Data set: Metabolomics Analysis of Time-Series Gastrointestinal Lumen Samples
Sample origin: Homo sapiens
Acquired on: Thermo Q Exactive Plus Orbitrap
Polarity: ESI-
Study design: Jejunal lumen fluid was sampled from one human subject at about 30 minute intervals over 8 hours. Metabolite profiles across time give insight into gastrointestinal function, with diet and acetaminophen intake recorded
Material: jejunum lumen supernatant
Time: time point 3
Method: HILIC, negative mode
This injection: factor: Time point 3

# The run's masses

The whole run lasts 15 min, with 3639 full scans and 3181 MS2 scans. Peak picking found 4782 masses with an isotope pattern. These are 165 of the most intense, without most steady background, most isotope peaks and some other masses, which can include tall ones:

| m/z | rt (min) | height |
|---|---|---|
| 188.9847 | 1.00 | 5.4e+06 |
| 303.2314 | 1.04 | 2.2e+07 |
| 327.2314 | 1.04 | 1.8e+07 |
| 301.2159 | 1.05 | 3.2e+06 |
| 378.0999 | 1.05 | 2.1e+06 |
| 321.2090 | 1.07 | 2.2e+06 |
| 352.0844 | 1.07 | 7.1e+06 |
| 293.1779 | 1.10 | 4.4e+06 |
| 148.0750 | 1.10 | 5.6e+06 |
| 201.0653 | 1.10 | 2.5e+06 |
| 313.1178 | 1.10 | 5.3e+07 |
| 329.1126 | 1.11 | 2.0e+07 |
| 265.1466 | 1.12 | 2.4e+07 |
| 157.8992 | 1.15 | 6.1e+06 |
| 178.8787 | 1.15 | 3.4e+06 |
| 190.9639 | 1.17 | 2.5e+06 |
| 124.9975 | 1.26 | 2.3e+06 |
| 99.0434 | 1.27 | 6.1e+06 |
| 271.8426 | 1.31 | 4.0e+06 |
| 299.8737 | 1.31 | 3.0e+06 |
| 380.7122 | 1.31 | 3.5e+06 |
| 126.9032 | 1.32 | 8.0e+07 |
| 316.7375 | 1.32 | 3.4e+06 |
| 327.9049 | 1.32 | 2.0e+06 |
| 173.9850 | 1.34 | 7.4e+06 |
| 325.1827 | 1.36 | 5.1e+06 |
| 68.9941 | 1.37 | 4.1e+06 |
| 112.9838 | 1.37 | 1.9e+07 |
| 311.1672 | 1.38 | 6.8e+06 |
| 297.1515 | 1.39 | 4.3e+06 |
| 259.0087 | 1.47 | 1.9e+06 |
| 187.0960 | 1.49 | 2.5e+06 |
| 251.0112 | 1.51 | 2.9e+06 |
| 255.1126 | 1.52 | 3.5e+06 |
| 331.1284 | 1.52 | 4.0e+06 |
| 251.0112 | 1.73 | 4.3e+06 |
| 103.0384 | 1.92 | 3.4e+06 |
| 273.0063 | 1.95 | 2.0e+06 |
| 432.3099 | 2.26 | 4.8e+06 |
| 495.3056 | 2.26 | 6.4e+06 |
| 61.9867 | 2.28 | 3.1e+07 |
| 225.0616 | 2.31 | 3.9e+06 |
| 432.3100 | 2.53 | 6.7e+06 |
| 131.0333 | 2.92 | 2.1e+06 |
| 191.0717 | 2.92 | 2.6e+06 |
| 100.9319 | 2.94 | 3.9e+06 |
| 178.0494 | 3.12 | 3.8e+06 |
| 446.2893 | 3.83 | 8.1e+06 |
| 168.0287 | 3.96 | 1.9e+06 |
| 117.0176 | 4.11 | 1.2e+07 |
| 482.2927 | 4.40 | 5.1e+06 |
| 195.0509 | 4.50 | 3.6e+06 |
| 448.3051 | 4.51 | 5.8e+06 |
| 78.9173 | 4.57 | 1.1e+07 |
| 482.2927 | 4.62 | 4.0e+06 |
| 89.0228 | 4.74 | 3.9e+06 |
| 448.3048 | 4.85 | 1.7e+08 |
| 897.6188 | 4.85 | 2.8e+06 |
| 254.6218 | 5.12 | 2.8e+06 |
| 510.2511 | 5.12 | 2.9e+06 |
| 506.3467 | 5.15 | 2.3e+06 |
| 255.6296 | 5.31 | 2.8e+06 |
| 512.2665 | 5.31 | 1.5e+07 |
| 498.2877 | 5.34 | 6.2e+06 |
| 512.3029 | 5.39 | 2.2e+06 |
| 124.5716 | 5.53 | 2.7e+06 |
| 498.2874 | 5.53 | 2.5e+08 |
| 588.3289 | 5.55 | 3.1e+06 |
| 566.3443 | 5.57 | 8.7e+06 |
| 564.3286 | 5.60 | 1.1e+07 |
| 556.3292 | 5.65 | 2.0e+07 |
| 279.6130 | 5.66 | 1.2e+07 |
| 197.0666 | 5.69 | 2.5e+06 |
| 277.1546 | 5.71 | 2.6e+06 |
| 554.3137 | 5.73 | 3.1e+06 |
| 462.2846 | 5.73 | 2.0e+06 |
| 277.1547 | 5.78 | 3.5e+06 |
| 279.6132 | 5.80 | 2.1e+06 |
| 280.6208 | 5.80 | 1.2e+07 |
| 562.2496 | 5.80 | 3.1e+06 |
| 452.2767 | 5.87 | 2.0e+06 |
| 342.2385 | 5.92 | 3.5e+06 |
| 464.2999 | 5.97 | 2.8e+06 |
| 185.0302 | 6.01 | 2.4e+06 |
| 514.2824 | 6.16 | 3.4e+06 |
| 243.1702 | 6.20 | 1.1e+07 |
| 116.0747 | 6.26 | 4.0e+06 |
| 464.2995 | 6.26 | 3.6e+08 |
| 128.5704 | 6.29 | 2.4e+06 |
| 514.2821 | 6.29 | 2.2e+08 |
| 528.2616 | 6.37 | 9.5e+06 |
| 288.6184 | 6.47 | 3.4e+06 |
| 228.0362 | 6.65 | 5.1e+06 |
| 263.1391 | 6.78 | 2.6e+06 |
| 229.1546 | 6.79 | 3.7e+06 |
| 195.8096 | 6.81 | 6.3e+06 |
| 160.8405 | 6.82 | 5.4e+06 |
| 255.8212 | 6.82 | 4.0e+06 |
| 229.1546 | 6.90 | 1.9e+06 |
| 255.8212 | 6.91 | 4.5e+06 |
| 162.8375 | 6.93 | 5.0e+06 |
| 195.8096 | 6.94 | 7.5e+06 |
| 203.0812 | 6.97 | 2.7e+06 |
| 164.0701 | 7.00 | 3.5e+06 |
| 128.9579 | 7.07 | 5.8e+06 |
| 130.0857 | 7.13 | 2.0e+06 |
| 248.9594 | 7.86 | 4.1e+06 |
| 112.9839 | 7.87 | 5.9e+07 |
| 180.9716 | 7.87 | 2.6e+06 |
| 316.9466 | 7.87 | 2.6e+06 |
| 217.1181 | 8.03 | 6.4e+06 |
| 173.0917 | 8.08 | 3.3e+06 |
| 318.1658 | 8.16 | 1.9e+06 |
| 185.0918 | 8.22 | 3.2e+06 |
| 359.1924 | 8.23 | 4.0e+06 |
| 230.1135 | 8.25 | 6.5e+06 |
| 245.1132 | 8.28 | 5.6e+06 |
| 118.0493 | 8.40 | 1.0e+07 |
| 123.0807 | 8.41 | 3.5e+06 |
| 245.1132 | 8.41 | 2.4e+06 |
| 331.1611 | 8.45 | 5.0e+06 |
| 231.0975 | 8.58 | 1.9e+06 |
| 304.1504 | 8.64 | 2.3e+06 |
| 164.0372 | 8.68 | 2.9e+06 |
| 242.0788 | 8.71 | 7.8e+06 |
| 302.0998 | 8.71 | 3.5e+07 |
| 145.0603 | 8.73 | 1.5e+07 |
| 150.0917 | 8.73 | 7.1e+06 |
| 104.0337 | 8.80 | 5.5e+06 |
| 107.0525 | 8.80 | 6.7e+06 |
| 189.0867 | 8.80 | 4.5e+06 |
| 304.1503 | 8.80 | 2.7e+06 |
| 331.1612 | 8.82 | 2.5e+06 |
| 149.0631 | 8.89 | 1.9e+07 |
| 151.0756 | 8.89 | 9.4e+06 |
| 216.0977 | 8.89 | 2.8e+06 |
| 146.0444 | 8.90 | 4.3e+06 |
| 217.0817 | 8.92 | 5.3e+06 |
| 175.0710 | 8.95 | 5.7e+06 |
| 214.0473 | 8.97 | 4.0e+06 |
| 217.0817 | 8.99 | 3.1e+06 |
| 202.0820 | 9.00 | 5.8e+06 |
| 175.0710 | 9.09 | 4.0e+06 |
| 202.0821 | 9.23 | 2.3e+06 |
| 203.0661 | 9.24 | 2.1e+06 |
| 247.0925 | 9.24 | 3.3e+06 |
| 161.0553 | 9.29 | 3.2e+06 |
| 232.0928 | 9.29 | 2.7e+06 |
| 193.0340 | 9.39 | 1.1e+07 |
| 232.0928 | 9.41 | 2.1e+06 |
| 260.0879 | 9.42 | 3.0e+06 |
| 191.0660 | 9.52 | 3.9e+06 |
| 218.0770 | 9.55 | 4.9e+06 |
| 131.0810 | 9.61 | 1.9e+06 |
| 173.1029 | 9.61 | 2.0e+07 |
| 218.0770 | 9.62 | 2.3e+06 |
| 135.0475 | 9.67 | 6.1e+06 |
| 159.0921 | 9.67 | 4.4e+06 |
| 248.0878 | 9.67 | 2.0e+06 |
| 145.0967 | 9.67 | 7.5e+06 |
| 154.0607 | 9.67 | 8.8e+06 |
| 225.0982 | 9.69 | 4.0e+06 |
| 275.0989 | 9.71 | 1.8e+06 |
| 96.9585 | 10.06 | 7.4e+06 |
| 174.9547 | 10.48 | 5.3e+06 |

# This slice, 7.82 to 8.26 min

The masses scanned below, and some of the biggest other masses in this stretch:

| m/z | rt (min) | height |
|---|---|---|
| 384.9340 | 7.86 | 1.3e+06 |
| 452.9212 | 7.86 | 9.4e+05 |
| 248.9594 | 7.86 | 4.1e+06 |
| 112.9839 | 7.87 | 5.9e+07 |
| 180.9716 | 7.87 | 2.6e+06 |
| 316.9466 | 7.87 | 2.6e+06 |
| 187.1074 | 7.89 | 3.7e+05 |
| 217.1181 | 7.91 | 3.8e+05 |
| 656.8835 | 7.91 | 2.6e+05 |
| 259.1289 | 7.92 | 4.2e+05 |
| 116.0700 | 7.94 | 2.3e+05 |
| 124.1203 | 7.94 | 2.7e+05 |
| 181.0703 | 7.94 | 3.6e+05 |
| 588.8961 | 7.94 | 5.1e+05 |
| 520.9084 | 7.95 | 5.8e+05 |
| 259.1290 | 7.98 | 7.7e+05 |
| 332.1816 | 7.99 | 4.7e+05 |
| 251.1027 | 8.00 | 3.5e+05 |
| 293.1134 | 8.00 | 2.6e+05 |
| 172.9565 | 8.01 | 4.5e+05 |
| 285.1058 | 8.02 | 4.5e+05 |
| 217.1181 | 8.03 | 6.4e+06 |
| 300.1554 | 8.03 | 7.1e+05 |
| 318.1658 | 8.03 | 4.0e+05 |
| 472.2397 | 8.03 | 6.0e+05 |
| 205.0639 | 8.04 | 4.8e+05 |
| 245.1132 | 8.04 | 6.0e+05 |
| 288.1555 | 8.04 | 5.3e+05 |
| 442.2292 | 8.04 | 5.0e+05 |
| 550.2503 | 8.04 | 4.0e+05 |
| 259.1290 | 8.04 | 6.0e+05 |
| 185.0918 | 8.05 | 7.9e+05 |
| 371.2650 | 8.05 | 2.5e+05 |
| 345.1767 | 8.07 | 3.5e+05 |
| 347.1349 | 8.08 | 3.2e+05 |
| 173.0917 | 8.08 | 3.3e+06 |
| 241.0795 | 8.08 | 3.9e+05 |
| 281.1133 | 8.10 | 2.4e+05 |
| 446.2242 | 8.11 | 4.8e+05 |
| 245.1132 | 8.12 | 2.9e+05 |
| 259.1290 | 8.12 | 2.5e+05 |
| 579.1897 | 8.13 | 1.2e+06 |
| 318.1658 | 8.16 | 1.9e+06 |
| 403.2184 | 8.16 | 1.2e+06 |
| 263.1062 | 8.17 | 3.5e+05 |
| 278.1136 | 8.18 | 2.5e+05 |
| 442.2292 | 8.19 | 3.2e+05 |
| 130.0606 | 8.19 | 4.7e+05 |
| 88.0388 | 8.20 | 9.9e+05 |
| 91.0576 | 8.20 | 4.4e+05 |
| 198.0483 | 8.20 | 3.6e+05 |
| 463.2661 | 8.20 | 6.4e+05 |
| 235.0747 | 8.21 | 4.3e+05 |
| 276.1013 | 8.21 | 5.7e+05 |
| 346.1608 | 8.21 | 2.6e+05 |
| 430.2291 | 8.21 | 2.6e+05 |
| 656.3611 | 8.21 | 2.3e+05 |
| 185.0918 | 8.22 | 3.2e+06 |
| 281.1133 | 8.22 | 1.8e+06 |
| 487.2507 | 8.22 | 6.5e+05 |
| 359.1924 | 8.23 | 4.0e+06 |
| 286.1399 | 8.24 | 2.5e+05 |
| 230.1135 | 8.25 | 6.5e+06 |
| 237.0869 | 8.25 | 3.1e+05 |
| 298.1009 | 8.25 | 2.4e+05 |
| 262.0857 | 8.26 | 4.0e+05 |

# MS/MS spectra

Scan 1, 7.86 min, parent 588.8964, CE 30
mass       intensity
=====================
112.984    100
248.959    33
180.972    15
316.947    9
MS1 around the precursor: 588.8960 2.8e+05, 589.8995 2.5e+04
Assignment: Likely inorganic or metal-containing ion.

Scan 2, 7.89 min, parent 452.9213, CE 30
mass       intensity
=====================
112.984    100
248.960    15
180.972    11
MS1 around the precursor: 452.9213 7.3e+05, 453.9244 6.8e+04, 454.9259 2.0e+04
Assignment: Likely inorganic or metal-containing ion.

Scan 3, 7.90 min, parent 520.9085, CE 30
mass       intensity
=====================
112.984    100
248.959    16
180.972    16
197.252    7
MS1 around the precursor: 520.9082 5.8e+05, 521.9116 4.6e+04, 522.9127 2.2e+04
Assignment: Likely inorganic or metal-containing ion.

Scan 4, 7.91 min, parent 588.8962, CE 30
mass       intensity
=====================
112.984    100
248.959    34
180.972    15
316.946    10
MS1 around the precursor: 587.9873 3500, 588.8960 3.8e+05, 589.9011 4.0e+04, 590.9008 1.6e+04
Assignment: Likely inorganic or metal-containing ion.

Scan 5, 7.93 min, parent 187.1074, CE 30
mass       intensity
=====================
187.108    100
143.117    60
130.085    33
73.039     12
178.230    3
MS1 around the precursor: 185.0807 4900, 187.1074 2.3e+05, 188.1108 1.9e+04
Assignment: Neutral losses: CO2 to 143.117. Tentatively Gly-Leu, CC(C)CC(NC(=O)CN)C(=O)O or a related isomer (C8H16N2O3, [M-H]-). Class: Carboxylic acids and derivatives.

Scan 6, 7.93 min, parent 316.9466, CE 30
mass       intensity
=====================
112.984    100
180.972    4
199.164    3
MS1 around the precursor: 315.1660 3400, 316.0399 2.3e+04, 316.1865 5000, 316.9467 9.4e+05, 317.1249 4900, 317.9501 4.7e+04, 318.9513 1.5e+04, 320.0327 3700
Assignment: Reads as salt cluster ion (C5H5O10Na4-).

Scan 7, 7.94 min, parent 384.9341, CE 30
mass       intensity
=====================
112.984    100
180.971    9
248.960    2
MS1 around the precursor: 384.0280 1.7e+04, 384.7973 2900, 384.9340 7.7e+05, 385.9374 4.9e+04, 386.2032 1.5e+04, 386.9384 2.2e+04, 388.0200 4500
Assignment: Reads as salt cluster ion (C6O6F9Na2-).

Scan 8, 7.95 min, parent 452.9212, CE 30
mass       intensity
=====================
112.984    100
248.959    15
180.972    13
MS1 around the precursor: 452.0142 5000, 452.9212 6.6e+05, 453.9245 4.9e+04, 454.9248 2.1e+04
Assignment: Likely inorganic or metal-containing ion.

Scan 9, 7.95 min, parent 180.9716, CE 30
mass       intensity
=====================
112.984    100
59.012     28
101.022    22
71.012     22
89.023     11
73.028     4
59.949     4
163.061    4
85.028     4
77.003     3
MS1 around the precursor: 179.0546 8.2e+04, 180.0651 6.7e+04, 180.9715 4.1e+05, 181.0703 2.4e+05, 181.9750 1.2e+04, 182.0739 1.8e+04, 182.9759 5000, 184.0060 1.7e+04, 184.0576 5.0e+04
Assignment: No confident match or formula.

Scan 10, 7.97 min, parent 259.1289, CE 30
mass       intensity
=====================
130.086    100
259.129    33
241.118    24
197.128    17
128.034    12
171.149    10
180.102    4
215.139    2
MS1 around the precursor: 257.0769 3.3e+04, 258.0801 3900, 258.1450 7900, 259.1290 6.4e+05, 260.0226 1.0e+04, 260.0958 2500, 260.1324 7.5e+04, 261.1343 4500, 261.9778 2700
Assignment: Likely formula C11H20N2O5 ([M-H]-, ion C11H19N2O5-). Class: Carboxylic acids and derivatives.
Structure candidates for C11H20N2O5 [M-H]-, most likely first:
  Glu-Leu, CC(C)CC(NC(=O)C(N)CCC(=O)O)C(=O)O: 0.22
  glutamylisoleucine, CCC(C)C(NC(=O)C(N)CCC(=O)O)C(=O)O: 0.11
  other: 0.67

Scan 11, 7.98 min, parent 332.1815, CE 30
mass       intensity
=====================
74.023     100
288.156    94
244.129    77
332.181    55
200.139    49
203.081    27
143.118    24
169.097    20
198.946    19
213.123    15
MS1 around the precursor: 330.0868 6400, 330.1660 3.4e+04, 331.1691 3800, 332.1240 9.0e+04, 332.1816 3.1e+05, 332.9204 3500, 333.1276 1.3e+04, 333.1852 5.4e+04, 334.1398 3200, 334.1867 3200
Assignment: Likely formula C14H27N3O6 ([M-H]-, ion C14H26N3O6-). Class: Polypeptides.

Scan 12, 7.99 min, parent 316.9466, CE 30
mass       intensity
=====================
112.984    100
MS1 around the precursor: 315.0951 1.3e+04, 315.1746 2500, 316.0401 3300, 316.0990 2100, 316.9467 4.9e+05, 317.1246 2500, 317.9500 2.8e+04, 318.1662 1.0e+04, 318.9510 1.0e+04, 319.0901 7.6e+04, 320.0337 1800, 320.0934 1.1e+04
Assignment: Reads as salt cluster ion (C5H3O8F3Na3-).

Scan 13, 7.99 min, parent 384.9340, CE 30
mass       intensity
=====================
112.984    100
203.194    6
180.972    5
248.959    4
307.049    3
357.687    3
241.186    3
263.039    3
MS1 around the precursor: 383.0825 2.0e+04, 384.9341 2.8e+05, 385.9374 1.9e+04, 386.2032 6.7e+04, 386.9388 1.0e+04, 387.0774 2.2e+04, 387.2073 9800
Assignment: Reads as salt cluster ion (C6O6F9Na2-).

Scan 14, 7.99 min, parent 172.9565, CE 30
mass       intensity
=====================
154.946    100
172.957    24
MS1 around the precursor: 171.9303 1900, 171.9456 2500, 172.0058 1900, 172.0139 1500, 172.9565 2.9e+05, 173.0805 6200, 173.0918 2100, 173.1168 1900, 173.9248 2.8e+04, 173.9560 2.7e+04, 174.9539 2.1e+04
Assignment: Likely inorganic or metal-containing ion. A better scan would help confirm this.

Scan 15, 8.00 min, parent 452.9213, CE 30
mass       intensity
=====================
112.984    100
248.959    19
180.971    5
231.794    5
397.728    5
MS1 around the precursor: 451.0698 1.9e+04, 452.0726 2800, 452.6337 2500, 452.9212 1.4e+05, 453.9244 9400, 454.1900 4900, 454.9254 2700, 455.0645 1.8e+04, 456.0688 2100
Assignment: Reads as salt cluster ion (C7H7O14Na6-).

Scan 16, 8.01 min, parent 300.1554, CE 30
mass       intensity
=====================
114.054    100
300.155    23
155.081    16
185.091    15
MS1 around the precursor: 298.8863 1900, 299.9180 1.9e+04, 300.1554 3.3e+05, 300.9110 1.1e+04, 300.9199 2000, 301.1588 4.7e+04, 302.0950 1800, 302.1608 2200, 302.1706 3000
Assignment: Likely formula C13H23N3O5 ([M-H]-, ion C13H22N3O5-).
Structure candidates for C13H23N3O5 [M-H]-, most likely first:
  Ser-Val-Pro, CC(C)C(NC(=O)C(N)CO)C(=O)N1CCCC1C(=O)O: 0.48
  other: 0.52

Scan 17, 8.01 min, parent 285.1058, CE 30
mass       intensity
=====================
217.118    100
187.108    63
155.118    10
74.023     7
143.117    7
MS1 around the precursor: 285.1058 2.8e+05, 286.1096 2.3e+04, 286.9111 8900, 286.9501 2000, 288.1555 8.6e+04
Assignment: Best ion formula, uncertain: C10H18N2NaO6-. This ion alone may not settle the call.

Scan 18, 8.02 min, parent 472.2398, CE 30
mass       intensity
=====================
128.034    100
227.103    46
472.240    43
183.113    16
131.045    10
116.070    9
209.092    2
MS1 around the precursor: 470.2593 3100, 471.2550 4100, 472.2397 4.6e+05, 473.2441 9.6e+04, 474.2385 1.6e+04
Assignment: Best ion formula, uncertain: C20H34N5O8-.

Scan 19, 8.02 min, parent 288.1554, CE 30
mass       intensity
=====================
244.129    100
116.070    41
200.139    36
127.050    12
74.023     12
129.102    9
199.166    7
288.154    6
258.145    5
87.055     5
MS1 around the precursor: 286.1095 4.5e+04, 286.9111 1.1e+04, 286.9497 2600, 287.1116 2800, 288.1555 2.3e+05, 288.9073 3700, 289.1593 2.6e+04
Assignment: Likely formula C12H23N3O5 ([M-H]-, ion C12H22N3O5-).

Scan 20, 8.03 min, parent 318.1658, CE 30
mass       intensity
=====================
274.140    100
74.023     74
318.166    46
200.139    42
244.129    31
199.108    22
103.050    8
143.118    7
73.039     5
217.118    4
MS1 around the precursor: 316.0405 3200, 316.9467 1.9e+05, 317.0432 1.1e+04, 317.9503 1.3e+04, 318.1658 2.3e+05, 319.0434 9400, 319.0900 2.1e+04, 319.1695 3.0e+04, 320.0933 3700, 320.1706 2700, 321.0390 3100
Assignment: The ion is C13H24N3O6-.

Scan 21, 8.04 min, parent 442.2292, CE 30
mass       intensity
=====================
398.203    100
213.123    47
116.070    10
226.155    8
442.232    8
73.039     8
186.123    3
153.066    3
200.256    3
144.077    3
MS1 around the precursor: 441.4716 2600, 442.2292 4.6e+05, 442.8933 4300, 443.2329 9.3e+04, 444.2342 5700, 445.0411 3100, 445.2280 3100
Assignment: Unassigned.

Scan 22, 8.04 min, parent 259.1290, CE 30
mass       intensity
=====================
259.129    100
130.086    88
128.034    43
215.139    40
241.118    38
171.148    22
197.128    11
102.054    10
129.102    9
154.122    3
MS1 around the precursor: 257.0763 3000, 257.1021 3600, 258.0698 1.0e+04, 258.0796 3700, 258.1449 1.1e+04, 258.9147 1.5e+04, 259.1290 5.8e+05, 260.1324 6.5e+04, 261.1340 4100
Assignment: Neutral losses: H2O to 241.118, CO2 to 215.139, C5H7NO3 to 130.086. Tentatively Leu-Glu, CC(C)CC(N)C(=O)NC(CCC(=O)O)C(=O)O or a related isomer (C11H20N2O5, [M-H]-). Class: Carboxylic acids and derivatives.
Structure candidates for C11H20N2O5 [M-H]-, most likely first:
  Leu-Glu, CC(C)CC(N)C(=O)NC(CCC(=O)O)C(=O)O: 0.10
  Isoleucylglutamate, CCC(C)C(N)C(=O)NC(CCC(=O)O)C(=O)O: 0.07
  other: 0.83

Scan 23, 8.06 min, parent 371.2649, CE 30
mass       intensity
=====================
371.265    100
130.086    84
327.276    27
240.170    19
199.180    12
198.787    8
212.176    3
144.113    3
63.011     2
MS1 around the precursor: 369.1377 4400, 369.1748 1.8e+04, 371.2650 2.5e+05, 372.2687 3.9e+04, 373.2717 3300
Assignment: Best ion formula, uncertain: C18H35N4O4-.

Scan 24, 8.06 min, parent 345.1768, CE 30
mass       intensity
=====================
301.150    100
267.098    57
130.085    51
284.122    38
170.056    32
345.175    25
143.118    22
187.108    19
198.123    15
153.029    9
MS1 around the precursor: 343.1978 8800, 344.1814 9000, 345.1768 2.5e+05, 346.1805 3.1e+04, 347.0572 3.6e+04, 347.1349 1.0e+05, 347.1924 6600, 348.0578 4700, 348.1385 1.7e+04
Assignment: Likely formula C14H26N4O6 ([M-H]-, ion C14H25N4O6-). Class: Polypeptides. A better scan would help confirm this.

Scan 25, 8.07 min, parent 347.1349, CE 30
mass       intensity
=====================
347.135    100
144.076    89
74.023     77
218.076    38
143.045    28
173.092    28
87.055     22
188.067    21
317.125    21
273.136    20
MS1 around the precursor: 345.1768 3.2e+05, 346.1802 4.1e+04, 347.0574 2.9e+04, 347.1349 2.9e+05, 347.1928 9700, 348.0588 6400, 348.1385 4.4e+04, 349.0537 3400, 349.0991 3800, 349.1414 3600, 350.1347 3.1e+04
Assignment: Likely formula C16H20N4O5 ([M-H]-, ion C16H19N4O5-).

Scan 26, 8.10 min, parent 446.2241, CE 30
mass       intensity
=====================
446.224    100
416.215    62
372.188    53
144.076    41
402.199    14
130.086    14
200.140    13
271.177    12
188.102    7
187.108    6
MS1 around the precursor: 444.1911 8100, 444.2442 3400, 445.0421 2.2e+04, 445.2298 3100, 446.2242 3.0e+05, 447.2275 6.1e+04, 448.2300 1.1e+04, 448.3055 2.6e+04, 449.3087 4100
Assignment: Best ion formula, uncertain: C18H32N5O8-.

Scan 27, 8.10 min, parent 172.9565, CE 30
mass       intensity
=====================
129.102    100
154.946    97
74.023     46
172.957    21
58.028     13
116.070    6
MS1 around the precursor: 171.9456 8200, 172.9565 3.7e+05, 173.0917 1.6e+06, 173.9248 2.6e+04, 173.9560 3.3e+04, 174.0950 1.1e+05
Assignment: Likely inorganic or metal-containing ion. A better scan would help confirm this. The spectrum may be mixed.

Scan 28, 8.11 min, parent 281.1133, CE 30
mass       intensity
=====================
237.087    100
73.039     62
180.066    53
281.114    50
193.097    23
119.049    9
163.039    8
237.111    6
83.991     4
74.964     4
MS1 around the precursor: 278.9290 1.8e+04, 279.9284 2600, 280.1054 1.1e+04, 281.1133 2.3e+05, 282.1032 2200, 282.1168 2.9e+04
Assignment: Likely Thr-Tyr, CC(O)C(N)C(=O)NC(Cc1ccc(O)cc1)C(=O)O or a close isomer (C13H18N2O5, [M-H]-). Class: Carboxylic acids and derivatives.

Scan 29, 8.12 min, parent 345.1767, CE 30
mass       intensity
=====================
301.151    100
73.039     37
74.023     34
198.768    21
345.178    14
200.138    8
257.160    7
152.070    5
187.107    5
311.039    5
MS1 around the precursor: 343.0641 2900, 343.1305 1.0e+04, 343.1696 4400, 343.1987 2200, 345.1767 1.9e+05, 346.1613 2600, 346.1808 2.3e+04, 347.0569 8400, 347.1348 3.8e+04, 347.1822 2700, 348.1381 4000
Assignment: Likely formula C14H26N4O6 ([M-H]-, ion C14H25N4O6-).

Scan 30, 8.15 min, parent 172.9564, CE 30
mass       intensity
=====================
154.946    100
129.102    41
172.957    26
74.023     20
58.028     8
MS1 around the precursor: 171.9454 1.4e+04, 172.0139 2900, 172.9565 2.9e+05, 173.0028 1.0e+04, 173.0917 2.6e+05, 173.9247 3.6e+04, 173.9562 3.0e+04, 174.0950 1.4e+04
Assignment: Likely inorganic or metal-containing ion. A better scan would help confirm this. The spectrum may be mixed.

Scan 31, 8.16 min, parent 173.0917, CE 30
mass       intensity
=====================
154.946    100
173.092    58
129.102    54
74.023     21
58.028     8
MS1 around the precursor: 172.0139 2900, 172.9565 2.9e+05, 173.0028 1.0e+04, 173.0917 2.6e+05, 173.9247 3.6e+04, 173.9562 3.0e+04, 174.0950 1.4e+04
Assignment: Neutral losses: CO2 to 129.102. The ion is C7H13N2O3-. The spectrum may be mixed.

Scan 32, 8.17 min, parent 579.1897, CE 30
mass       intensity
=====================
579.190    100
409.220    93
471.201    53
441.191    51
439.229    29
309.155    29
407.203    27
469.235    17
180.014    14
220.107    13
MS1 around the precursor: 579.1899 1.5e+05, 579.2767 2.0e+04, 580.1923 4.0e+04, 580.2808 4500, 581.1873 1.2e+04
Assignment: Tentative formulas, best first: C29H31N4O7S-, score 0.08.

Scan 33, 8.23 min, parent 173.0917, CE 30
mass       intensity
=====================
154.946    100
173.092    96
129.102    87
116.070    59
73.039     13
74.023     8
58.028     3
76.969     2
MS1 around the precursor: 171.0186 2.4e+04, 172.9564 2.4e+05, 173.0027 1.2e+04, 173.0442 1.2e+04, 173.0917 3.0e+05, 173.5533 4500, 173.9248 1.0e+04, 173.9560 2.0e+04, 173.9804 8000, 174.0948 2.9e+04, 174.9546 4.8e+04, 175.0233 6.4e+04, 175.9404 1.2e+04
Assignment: Neutral losses: CO2 to 129.102. Best ion formula, uncertain: C7H13N2O3-. Class: Carboxylic acids and derivatives.

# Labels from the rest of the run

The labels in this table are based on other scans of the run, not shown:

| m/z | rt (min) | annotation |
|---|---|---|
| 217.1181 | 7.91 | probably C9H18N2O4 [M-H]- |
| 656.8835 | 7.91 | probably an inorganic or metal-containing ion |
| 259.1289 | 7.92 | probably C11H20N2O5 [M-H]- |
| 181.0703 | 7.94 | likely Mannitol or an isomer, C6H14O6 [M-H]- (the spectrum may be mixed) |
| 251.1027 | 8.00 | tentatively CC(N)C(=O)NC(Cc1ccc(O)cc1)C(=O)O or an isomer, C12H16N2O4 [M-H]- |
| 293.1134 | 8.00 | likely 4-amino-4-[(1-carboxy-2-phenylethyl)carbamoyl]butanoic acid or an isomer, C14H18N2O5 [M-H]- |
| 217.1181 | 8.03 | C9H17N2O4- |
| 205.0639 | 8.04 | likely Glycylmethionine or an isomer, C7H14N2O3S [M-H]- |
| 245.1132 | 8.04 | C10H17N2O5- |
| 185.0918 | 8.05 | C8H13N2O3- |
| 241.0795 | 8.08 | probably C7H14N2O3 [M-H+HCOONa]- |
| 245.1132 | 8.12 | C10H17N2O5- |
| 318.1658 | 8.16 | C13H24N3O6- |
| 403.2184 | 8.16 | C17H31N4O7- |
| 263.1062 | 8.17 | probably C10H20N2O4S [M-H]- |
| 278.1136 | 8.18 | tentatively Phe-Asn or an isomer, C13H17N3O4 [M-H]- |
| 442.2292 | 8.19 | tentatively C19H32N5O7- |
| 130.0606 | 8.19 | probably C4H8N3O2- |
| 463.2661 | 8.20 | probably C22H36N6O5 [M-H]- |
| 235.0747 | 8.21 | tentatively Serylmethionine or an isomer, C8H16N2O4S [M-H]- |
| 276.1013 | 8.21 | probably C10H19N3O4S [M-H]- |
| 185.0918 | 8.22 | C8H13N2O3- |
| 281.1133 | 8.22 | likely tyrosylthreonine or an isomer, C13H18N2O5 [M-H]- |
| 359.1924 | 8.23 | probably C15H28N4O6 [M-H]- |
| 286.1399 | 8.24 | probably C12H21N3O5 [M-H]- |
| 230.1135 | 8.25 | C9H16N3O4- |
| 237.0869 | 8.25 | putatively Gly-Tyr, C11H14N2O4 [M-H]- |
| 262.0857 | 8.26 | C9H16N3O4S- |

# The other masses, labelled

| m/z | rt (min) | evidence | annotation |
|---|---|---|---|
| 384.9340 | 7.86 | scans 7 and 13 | probably a salt cluster ion |
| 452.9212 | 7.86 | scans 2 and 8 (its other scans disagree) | probably an inorganic or metal-containing ion |
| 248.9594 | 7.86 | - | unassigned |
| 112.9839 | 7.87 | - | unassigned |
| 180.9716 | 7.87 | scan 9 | unassigned |
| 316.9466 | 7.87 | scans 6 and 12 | probably a salt cluster ion |
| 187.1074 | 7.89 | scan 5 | tentatively Gly-Leu or an isomer, C8H16N2O3 [M-H]- |
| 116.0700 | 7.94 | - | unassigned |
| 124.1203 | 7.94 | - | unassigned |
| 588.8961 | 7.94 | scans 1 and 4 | probably an inorganic or metal-containing ion |
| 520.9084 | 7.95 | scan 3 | probably an inorganic or metal-containing ion |
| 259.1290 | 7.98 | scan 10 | probably C11H20N2O5 [M-H]- |
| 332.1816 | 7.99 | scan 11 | probably C14H27N3O6 [M-H]- |
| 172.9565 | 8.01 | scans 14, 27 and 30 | probably an inorganic or metal-containing ion |
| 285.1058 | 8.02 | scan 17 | tentatively C10H18N2NaO6- |
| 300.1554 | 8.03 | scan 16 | probably C13H23N3O5 [M-H]- |
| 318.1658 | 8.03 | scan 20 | C13H24N3O6- |
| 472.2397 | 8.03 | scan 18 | tentatively C20H34N5O8- |
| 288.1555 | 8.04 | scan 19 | probably C12H23N3O5 [M-H]- |
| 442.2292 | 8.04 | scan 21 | unassigned |
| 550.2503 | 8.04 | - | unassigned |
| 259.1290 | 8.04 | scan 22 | tentatively Leu-Glu or an isomer, C11H20N2O5 [M-H]- |
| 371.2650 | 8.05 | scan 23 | tentatively C18H35N4O4- |
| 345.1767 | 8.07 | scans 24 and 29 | probably C14H26N4O6 [M-H]- |
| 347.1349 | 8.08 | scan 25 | probably C16H20N4O5 [M-H]- |
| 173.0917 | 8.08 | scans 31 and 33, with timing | probably [M-H]- of the molecule that gives 241.0795 (C7H14N2O3) |
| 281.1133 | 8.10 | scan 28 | likely Thr-Tyr or an isomer, C13H18N2O5 [M-H]- |
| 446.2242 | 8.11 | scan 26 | tentatively C18H32N5O8- |
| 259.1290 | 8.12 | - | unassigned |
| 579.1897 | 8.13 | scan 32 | unassigned |
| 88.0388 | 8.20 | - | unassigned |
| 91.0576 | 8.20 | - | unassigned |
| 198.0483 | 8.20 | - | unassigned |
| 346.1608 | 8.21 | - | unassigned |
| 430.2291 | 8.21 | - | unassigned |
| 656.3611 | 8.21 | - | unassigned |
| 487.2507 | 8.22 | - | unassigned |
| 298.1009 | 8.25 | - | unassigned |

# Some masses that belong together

- At 8.08 min, 2 masses probably come from one molecule, C7H14N2O3: 241.0795 [M-H+HCOONa]- and 173.0917 [M-H]-.